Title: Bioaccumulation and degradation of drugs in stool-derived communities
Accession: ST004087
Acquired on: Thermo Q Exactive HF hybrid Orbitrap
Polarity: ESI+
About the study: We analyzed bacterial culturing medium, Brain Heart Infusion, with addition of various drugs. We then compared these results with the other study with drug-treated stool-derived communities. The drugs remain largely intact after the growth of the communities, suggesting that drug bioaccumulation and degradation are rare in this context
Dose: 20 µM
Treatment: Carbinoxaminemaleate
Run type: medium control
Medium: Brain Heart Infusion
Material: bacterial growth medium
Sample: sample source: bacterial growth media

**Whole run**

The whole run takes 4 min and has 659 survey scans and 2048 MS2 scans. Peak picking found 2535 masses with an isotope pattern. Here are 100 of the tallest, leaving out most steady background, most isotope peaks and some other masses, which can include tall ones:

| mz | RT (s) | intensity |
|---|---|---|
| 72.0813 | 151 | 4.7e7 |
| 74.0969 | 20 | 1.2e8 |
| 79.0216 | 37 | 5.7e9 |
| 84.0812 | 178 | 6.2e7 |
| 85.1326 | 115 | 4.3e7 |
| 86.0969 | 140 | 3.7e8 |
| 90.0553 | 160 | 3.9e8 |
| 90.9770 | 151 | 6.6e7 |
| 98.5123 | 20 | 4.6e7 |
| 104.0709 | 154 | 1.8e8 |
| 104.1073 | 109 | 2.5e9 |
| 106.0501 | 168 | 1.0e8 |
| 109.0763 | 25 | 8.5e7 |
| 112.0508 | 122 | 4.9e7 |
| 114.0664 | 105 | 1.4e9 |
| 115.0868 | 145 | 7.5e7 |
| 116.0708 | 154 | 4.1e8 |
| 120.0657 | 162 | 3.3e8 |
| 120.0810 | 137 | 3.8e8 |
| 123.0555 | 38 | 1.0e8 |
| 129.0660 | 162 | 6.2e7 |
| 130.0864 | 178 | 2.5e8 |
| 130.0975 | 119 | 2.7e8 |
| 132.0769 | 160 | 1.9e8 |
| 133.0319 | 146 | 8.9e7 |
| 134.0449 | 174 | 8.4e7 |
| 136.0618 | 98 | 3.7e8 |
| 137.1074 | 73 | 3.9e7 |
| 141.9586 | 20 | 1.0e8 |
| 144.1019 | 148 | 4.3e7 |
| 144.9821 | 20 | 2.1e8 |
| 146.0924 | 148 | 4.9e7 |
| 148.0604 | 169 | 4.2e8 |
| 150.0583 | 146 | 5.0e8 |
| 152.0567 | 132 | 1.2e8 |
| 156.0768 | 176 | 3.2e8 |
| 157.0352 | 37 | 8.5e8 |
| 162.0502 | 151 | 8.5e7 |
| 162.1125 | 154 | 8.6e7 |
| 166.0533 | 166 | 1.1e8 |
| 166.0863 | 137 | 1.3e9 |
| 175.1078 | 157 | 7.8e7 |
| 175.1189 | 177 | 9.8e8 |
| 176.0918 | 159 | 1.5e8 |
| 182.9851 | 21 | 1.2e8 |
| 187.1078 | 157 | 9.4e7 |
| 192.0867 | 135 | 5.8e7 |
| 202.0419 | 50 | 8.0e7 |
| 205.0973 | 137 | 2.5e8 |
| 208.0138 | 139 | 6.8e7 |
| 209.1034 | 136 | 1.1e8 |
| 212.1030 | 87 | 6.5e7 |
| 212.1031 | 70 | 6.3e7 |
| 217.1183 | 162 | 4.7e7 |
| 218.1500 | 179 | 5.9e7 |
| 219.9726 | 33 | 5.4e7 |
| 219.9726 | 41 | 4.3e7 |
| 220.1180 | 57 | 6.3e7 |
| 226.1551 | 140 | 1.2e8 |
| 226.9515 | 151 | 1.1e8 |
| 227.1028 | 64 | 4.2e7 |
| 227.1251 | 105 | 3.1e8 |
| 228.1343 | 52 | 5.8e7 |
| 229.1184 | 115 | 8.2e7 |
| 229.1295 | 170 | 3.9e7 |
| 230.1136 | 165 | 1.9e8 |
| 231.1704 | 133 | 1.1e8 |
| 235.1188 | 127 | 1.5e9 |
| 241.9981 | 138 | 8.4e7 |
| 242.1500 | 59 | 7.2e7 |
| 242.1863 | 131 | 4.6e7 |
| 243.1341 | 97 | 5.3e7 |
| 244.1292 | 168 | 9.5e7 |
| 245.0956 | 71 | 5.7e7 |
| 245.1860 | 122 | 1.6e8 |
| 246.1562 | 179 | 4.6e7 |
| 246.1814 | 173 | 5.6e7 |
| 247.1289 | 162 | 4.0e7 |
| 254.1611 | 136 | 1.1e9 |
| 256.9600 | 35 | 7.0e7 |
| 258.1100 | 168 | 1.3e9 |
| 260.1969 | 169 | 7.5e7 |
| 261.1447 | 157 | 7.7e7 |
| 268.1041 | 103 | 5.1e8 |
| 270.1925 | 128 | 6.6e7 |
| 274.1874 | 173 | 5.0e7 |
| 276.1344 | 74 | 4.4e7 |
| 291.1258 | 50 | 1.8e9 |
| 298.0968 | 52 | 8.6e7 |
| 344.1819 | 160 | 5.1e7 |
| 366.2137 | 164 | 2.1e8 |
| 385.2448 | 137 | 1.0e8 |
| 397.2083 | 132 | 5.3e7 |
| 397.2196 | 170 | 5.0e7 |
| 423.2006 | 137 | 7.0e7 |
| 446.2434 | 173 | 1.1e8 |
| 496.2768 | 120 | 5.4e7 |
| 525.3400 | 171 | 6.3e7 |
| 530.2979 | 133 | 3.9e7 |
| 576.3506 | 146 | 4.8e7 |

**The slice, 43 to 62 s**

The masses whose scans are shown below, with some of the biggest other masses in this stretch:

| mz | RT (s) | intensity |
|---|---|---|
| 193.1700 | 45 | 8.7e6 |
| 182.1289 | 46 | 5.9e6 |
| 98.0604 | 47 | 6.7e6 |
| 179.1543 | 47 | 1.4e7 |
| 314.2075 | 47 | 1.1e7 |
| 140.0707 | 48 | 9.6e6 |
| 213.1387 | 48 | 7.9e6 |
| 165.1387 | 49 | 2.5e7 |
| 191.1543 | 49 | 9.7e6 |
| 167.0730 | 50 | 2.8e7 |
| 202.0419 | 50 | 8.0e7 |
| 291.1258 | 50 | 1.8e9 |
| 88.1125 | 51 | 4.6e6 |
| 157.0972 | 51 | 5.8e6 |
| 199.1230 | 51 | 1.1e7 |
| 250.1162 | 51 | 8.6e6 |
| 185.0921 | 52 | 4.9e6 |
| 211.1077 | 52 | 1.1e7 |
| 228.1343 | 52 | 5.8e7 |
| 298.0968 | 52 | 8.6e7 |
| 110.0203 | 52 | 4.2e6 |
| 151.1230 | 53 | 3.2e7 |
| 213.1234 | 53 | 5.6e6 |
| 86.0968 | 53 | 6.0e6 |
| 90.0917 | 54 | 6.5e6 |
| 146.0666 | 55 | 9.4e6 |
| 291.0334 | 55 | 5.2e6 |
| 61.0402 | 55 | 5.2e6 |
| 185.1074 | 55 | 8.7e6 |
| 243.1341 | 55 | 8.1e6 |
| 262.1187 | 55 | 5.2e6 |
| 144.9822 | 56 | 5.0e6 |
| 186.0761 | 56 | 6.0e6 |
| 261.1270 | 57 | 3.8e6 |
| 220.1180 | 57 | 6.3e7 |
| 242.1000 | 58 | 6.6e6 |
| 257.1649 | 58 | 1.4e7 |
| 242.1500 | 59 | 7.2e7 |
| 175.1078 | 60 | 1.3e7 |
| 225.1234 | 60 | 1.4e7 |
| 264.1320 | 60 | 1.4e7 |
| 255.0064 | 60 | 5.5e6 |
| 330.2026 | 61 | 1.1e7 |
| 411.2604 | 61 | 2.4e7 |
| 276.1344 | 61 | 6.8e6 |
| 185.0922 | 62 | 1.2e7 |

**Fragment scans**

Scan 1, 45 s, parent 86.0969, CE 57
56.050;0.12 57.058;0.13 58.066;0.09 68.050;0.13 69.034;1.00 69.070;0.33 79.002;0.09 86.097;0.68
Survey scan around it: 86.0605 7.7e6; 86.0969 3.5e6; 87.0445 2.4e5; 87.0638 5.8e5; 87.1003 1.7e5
Precursor loses NH3 to 69.070. Low-mass fragments fit 69.070 C5H9+, 56.050 C3H6N+. The spectrum may be mixed.

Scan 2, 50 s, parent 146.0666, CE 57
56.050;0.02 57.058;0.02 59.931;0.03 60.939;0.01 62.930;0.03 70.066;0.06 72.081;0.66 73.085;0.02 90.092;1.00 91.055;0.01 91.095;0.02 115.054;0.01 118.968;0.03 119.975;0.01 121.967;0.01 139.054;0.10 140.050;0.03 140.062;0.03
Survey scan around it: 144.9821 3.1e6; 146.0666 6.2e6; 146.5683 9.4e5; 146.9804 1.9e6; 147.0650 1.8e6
Unassigned.

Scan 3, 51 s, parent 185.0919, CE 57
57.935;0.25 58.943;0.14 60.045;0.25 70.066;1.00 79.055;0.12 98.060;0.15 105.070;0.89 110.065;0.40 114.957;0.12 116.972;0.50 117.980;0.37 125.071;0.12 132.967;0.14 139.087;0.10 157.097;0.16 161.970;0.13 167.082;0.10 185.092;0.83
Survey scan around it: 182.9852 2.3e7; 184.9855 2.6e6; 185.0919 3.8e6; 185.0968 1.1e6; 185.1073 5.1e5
Composition C8H13N2O3+; not identified further. The spectrum may be mixed.

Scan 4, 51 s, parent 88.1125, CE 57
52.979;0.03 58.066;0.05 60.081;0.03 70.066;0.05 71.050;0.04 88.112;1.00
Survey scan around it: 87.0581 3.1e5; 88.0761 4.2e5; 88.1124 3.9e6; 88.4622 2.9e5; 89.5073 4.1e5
Composition C5H14N+; not identified further. This scan alone may not settle the call.

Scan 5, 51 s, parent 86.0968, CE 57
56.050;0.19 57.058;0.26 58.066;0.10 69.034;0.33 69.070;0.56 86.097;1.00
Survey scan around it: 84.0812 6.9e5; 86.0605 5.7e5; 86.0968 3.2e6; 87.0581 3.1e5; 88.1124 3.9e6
C5H12N+; most likely C5H11N as [M+H]+. No structure assigned. Confidence 0.86.
Peak assignments: 86.097 = C5H12N+ (precursor) | 69.070 = C5H9+ (NH3 lost) | 58.066 = C3H8N+ (C2H4 lost) | 56.050 = C3H6N+ (C2H6 lost)
Ranked candidates for C5H11N [M+H]+: Piperidine, C1CCNCC1: 0.19 | 3-methylbutan-1-imine, CC(C)CC=N: 0.10 | 2-methylbutan-1-imine, CCC(C)C=N: 0.04 | something else: 0.67

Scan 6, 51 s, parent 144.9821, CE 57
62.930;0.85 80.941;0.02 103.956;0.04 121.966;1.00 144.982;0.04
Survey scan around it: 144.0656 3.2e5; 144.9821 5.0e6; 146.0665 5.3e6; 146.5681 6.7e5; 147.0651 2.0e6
Reads as inorganic or metal-containing ion. Confidence 0.80.

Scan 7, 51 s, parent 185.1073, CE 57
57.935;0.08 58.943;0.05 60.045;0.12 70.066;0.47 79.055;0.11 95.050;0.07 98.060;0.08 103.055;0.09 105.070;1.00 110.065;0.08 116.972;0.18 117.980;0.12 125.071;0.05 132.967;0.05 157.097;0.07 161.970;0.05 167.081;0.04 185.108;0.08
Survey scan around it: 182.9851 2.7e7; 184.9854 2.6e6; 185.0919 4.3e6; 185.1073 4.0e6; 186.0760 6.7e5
[M]+ of C12H13N2; a weak lead is 1-[(3-methylphenyl)methyl]pyrazin-1-ium, Cc1cccc(C[n+]2ccncc2)c1 or something close to it. Confidence 0.52. The spectrum may be mixed.
Peak assignments: 185.108 = C12H13N2+ (precursor) | 105.070 = C8H9+ (C4H4N2 lost) | 103.055 = C8H7+ (C4H6N2 lost) | 79.055 = C6H7+ (C6H6N2 lost) | 70.066 = C4H8N+ (C8H5N lost)
Ranked candidates for C12H13N2 [M]+: 1-[(3-methylphenyl)methyl]pyrazin-1-ium, Cc1cccc(C[n+]2ccncc2)c1: 0.43 | 1-[(4-methylphenyl)methyl]pyrazin-1-ium, Cc1ccc(C[n+]2ccncc2)cc1: 0.14 | 1-[(2-methylphenyl)methyl]pyrazin-1-ium, Cc1ccccc1C[n+]1ccncc1: 0.07 | 1-(2-phenylethyl)pyrazin-1-ium, c1ccc(CC[n+]2ccncc2)cc1: 0.04 | something else: 0.32

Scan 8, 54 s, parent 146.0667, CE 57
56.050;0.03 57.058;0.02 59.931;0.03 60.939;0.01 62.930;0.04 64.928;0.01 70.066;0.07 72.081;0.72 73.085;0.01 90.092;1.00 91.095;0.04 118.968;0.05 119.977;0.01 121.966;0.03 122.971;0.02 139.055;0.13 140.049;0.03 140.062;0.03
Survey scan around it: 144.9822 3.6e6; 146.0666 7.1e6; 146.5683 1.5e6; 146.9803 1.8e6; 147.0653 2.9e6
No annotation.

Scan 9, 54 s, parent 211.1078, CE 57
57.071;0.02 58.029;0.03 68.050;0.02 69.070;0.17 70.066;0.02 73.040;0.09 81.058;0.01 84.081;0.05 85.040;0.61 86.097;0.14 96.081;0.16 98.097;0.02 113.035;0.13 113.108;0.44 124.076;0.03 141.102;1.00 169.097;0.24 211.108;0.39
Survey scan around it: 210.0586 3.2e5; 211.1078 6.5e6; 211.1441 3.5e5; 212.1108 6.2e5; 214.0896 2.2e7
Composition C10H15N2O3+; not identified further. Confidence 0.94.
Peak assignments: 211.108 = C10H15N2O3+ (precursor) | 169.097 = C8H13N2O2+ (C2H2O lost) | 141.102 = C7H13N2O+ (C3H2O2 lost) | 113.108 = C6H13N2+ (C4H2O3 lost) | 113.035 = C4H5N2O2+ (C6H10O lost) | 96.081 = C6H10N+ (C4H5NO3 lost) | 86.097 = C5H12N+ (C5H3NO3 lost) | 85.040 = C3H5N2O+ (C7H10O2 lost) | 84.081 = C5H10N+ (C5H5NO3 lost) | 73.040 = C2H5N2O+ (C8H10O2 lost) | 69.070 = C5H9+ (C5H6N2O3 lost)

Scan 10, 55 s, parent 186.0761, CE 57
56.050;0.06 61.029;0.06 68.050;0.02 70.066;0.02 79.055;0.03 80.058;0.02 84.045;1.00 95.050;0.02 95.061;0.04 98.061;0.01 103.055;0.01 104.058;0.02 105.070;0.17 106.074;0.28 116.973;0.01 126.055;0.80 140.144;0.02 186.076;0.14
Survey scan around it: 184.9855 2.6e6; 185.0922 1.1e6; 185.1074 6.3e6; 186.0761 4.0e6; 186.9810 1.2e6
Composition C8H12NO4+; not identified further. Confidence 0.99.
Peak assignments: 186.076 = C8H12NO4+ (precursor) | 126.055 = C6H8NO2+ (C2H4O2 lost) | 84.045 = C4H6NO+ (C4H6O3 lost) | 61.029 = C2H5O2+ (C6H7NO2 lost) | 56.050 = C3H6N+ (C5H6O4 lost)

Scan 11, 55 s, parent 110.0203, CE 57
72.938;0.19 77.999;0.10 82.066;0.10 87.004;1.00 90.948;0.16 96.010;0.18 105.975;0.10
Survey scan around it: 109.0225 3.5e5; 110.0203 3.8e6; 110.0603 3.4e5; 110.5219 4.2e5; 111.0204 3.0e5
Reads as inorganic or metal-containing ion. This scan alone may not settle the call. Confidence 0.90.

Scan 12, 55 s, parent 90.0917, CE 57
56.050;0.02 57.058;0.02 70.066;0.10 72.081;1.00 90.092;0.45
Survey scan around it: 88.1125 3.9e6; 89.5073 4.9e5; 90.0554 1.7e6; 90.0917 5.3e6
[M+H]+ of C4H11NO; a weak lead is Dimethylethanolamine, CN(C)CCO or something close to it. Confidence 0.52.
Peak assignments: 90.092 = C4H12NO+ (precursor) | 72.081 = C4H10N+ (H2O lost)
Ranked candidates for C4H11NO [M+H]+: Dimethylethanolamine, CN(C)CCO: 0.45 | something else: 0.55

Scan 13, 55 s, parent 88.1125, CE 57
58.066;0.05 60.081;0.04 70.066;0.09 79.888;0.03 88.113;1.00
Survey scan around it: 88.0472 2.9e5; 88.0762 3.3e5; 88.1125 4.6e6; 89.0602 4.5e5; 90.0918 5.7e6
C5H14N+; most likely C5H13N as [M+H]+. No structure assigned.

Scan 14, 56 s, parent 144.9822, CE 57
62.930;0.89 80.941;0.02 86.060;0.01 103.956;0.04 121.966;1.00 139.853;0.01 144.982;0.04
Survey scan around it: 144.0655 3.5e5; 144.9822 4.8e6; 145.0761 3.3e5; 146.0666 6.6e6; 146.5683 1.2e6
Reads as inorganic or metal-containing ion. Confidence 0.80.

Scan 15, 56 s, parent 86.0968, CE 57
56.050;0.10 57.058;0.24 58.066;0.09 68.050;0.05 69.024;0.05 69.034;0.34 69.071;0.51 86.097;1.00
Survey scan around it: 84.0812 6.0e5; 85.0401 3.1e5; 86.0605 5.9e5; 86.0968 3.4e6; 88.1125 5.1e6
C5H12N+; most likely C5H11N as [M+H]+. No structure assigned. Confidence 0.79.
Peak assignments: 86.097 = C5H12N+ (precursor) | 69.071 = C5H9+ (NH3 lost) | 58.066 = C3H8N+ (C2H4 lost) | 56.050 = C3H6N+ (C2H6 lost)
Ranked candidates for C5H11N [M+H]+: pentan-2-imine, CCCC(C)=N: 0.15 | Piperidine, C1CCNCC1: 0.10 | something else: 0.75

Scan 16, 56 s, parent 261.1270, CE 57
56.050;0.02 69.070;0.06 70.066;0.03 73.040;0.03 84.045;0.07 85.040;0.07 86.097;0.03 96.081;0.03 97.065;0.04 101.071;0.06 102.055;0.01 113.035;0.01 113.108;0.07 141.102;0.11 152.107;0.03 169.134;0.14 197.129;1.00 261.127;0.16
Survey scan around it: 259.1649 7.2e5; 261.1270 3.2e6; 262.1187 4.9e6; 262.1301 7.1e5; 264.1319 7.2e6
C11H21N2O3S+; most likely C11H20N2O3S as [M+H]+. No structure assigned. Confidence 0.99. Class: Carboxylic acids and derivatives.
Peak assignments: 261.127 = C11H21N2O3S+ (precursor) | 197.129 = C10H17N2O2+ (CH4OS lost) | 169.134 = C9H17N2O+ (C2H4O2S lost) | 141.102 = C7H13N2O+ (C4H8O2S lost) | 113.108 = C6H13N2+ (C5H8O3S lost) | 101.071 = C4H9N2O+ (C7H12O2S lost) | 85.040 = C3H5N2O+ (C8H16O2S lost) | 84.045 = C4H6NO+ (C7H15NO2S lost) | 69.070 = C5H9+ (C6H12N2O3S lost)

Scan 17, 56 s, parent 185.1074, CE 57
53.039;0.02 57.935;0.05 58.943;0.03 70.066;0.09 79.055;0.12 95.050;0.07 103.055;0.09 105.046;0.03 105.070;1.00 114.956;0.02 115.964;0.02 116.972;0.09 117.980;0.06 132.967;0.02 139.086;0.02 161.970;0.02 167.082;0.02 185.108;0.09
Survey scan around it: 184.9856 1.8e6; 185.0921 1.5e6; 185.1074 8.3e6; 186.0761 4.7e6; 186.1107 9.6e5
C12H13N2+; most likely C12H13N2 as [M]+. No structure assigned. Confidence 0.93.
Peak assignments: 185.108 = C12H13N2+ (precursor) | 105.070 = C8H9+ (C4H4N2 lost) | 103.055 = C8H7+ (C4H6N2 lost) | 79.055 = C6H7+ (C6H6N2 lost) | 70.066 = C4H8N+ (C8H5N lost)
Ranked candidates for C12H13N2 [M]+: 1-[(3-methylphenyl)methyl]pyrazin-1-ium, Cc1cccc(C[n+]2ccncc2)c1: 0.43 | 1-[(4-methylphenyl)methyl]pyrazin-1-ium, Cc1ccc(C[n+]2ccncc2)cc1: 0.14 | 1-[(2-methylphenyl)methyl]pyrazin-1-ium, Cc1ccccc1C[n+]1ccncc1: 0.07 | 1-(2-phenylethyl)pyrazin-1-ium, c1ccc(CC[n+]2ccncc2)cc1: 0.04 | something else: 0.32

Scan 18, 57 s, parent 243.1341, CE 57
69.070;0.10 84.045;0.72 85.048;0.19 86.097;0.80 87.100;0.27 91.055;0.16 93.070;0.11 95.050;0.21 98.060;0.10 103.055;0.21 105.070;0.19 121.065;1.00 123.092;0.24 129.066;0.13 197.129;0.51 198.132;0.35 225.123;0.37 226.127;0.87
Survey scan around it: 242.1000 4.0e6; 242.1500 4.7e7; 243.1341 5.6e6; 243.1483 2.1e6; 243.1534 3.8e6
C11H19N2O4+; most likely C11H18N2O4 as [M+H]+. No structure assigned. Confidence 0.99. Class: Carboxylic acids and derivatives.
Peak assignments: 225.123 = C11H17N2O3+ (H2O lost) | 197.129 = C10H17N2O2+ (CH2O2 lost) | 129.066 = C5H9N2O2+ (C6H10O2 lost) | 123.092 = C7H11N2+ (C4H8O4 lost) | 121.065 = C8H9O+ (C3H10N2O3 lost) | 105.070 = C8H9+ (C3H10N2O4 lost) | 103.055 = C8H7+ | 98.060 = C5H8NO+ (C6H11NO3 lost) | 95.050 = C6H7O+ (C5H12N2O3 lost) | 93.070 = C7H9+ (C4H10N2O4 lost) | 91.055 = C7H7+ (C4H12N2O4 lost) | 86.097 = C5H12N+ (C6H7NO4 lost) | 84.045 = C4H6NO+ (C7H13NO3 lost) | 69.070 = C5H9+ (C6H10N2O4 lost)
Ranked candidates for C11H18N2O4 [M+H]+: CC(C)CC1NC(=O)C(CCC(=O)O)NC1=O: 0.48 | 3-(5-butan-2-yl-3,6-dioxopiperazin-2-yl)propanoic acid, CCC(C)C1NC(=O)C(CCC(=O)O)NC1=O: 0.04 | something else: 0.48

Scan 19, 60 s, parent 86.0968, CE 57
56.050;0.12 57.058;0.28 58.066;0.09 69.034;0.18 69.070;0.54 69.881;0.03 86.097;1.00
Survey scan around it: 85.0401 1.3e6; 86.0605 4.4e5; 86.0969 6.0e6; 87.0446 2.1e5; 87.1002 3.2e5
C5H12N+; most likely C5H11N as [M+H]+. No structure assigned. Confidence 0.79.
Peak assignments: 86.097 = C5H12N+ (precursor) | 69.070 = C5H9+ (NH3 lost) | 58.066 = C3H8N+ (C2H4 lost) | 56.050 = C3H6N+ (C2H6 lost)
Ranked candidates for C5H11N [M+H]+: pentan-2-imine, CCCC(C)=N: 0.15 | Piperidine, C1CCNCC1: 0.10 | something else: 0.75

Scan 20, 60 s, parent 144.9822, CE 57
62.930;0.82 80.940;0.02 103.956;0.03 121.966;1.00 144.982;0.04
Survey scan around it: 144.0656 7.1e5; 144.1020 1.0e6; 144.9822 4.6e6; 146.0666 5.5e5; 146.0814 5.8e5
Reads as inorganic or metal-containing ion. Confidence 0.80.

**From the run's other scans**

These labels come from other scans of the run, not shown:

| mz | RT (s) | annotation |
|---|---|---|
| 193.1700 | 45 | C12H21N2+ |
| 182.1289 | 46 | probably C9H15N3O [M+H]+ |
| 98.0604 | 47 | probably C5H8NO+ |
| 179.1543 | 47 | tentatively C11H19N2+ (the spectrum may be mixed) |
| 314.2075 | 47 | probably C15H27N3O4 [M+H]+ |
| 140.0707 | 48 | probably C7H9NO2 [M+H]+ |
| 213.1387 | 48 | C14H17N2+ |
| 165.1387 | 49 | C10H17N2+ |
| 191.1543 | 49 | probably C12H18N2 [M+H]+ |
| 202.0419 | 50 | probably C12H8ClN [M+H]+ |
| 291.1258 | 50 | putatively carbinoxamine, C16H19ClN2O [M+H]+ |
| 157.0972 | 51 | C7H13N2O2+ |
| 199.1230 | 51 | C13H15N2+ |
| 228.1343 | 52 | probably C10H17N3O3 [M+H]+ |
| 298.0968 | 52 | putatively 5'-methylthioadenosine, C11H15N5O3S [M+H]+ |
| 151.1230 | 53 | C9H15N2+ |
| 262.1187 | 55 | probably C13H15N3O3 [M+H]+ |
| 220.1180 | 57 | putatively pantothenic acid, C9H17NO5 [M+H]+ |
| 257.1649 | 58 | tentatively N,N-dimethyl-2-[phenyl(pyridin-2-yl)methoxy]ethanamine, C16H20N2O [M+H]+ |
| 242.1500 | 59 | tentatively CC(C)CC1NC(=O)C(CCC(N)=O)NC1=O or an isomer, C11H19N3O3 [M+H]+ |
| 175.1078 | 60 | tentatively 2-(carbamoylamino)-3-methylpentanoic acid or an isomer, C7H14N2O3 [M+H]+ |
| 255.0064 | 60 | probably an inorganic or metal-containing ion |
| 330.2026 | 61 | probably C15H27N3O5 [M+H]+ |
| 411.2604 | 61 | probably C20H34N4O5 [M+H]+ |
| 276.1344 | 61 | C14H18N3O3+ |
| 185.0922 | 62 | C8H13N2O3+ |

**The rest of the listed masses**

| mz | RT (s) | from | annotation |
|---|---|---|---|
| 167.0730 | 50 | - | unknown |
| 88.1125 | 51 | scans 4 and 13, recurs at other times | probably C5H13N [M+H]+ (perhaps background, or a peak's tail) |
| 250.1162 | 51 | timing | probably [M+Na]+ of the molecule that gives 228.1343 (C10H17N3O3) |
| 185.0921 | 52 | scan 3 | probably C8H13N2O3+ (the spectrum may be mixed) |
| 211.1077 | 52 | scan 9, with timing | probably [M+H-NH3]+ of the molecule that gives 228.1343 (C10H17N3O3) |
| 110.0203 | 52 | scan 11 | probably an inorganic or metal-containing ion |
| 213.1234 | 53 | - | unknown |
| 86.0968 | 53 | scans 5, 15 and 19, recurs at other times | probably C5H11N [M+H]+ (perhaps background, or a peak's tail) |
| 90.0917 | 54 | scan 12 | tentatively Dimethylethanolamine or an isomer, C4H11NO [M+H]+ |
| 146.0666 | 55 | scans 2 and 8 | unknown |
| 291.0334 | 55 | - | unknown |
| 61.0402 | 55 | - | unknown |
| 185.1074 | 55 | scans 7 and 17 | tentatively 1-[(3-methylphenyl)methyl]pyrazin-1-ium or an isomer, C12H13N2 [M]+ (the spectrum may be mixed) |
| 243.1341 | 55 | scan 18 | probably C11H18N2O4 [M+H]+ |
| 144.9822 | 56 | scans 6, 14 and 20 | probably an inorganic or metal-containing ion |
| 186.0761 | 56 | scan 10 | C8H12NO4+ |
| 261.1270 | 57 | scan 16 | probably C11H20N2O3S [M+H]+ |
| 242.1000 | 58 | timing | probably [M+Na]+ of the molecule that gives 220.1180 (putatively pantothenic acid) |
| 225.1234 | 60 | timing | probably [M+H-NH3]+ of the molecule that gives 242.1500 (tentatively CC(C)CC1NC(=O)C(CCC(N)=O)NC1=O or an isomer) |
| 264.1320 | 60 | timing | probably [M+Na]+ of the molecule that gives 242.1500 (tentatively CC(C)CC1NC(=O)C(CCC(N)=O)NC1=O or an isomer) |

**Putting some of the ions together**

- At 52 s, 3 masses probably come from one molecule, C10H17N3O3: 228.1343 [M+H]+, 250.1162 [M+Na]+ and 211.1077 [M+H-NH3]+.
- At 57 s, 2 masses probably come from one molecule, putatively pantothenic acid (C9H17NO5): 220.1180 [M+H]+ and 242.1000 [M+Na]+.
- At 59 s, 3 masses probably come from one molecule, tentatively CC(C)CC1NC(=O)C(CCC(N)=O)NC1=O or an isomer (C11H19N3O3): 242.1500 [M+H]+, 264.1320 [M+Na]+ and 225.1234 [M+H-NH3]+.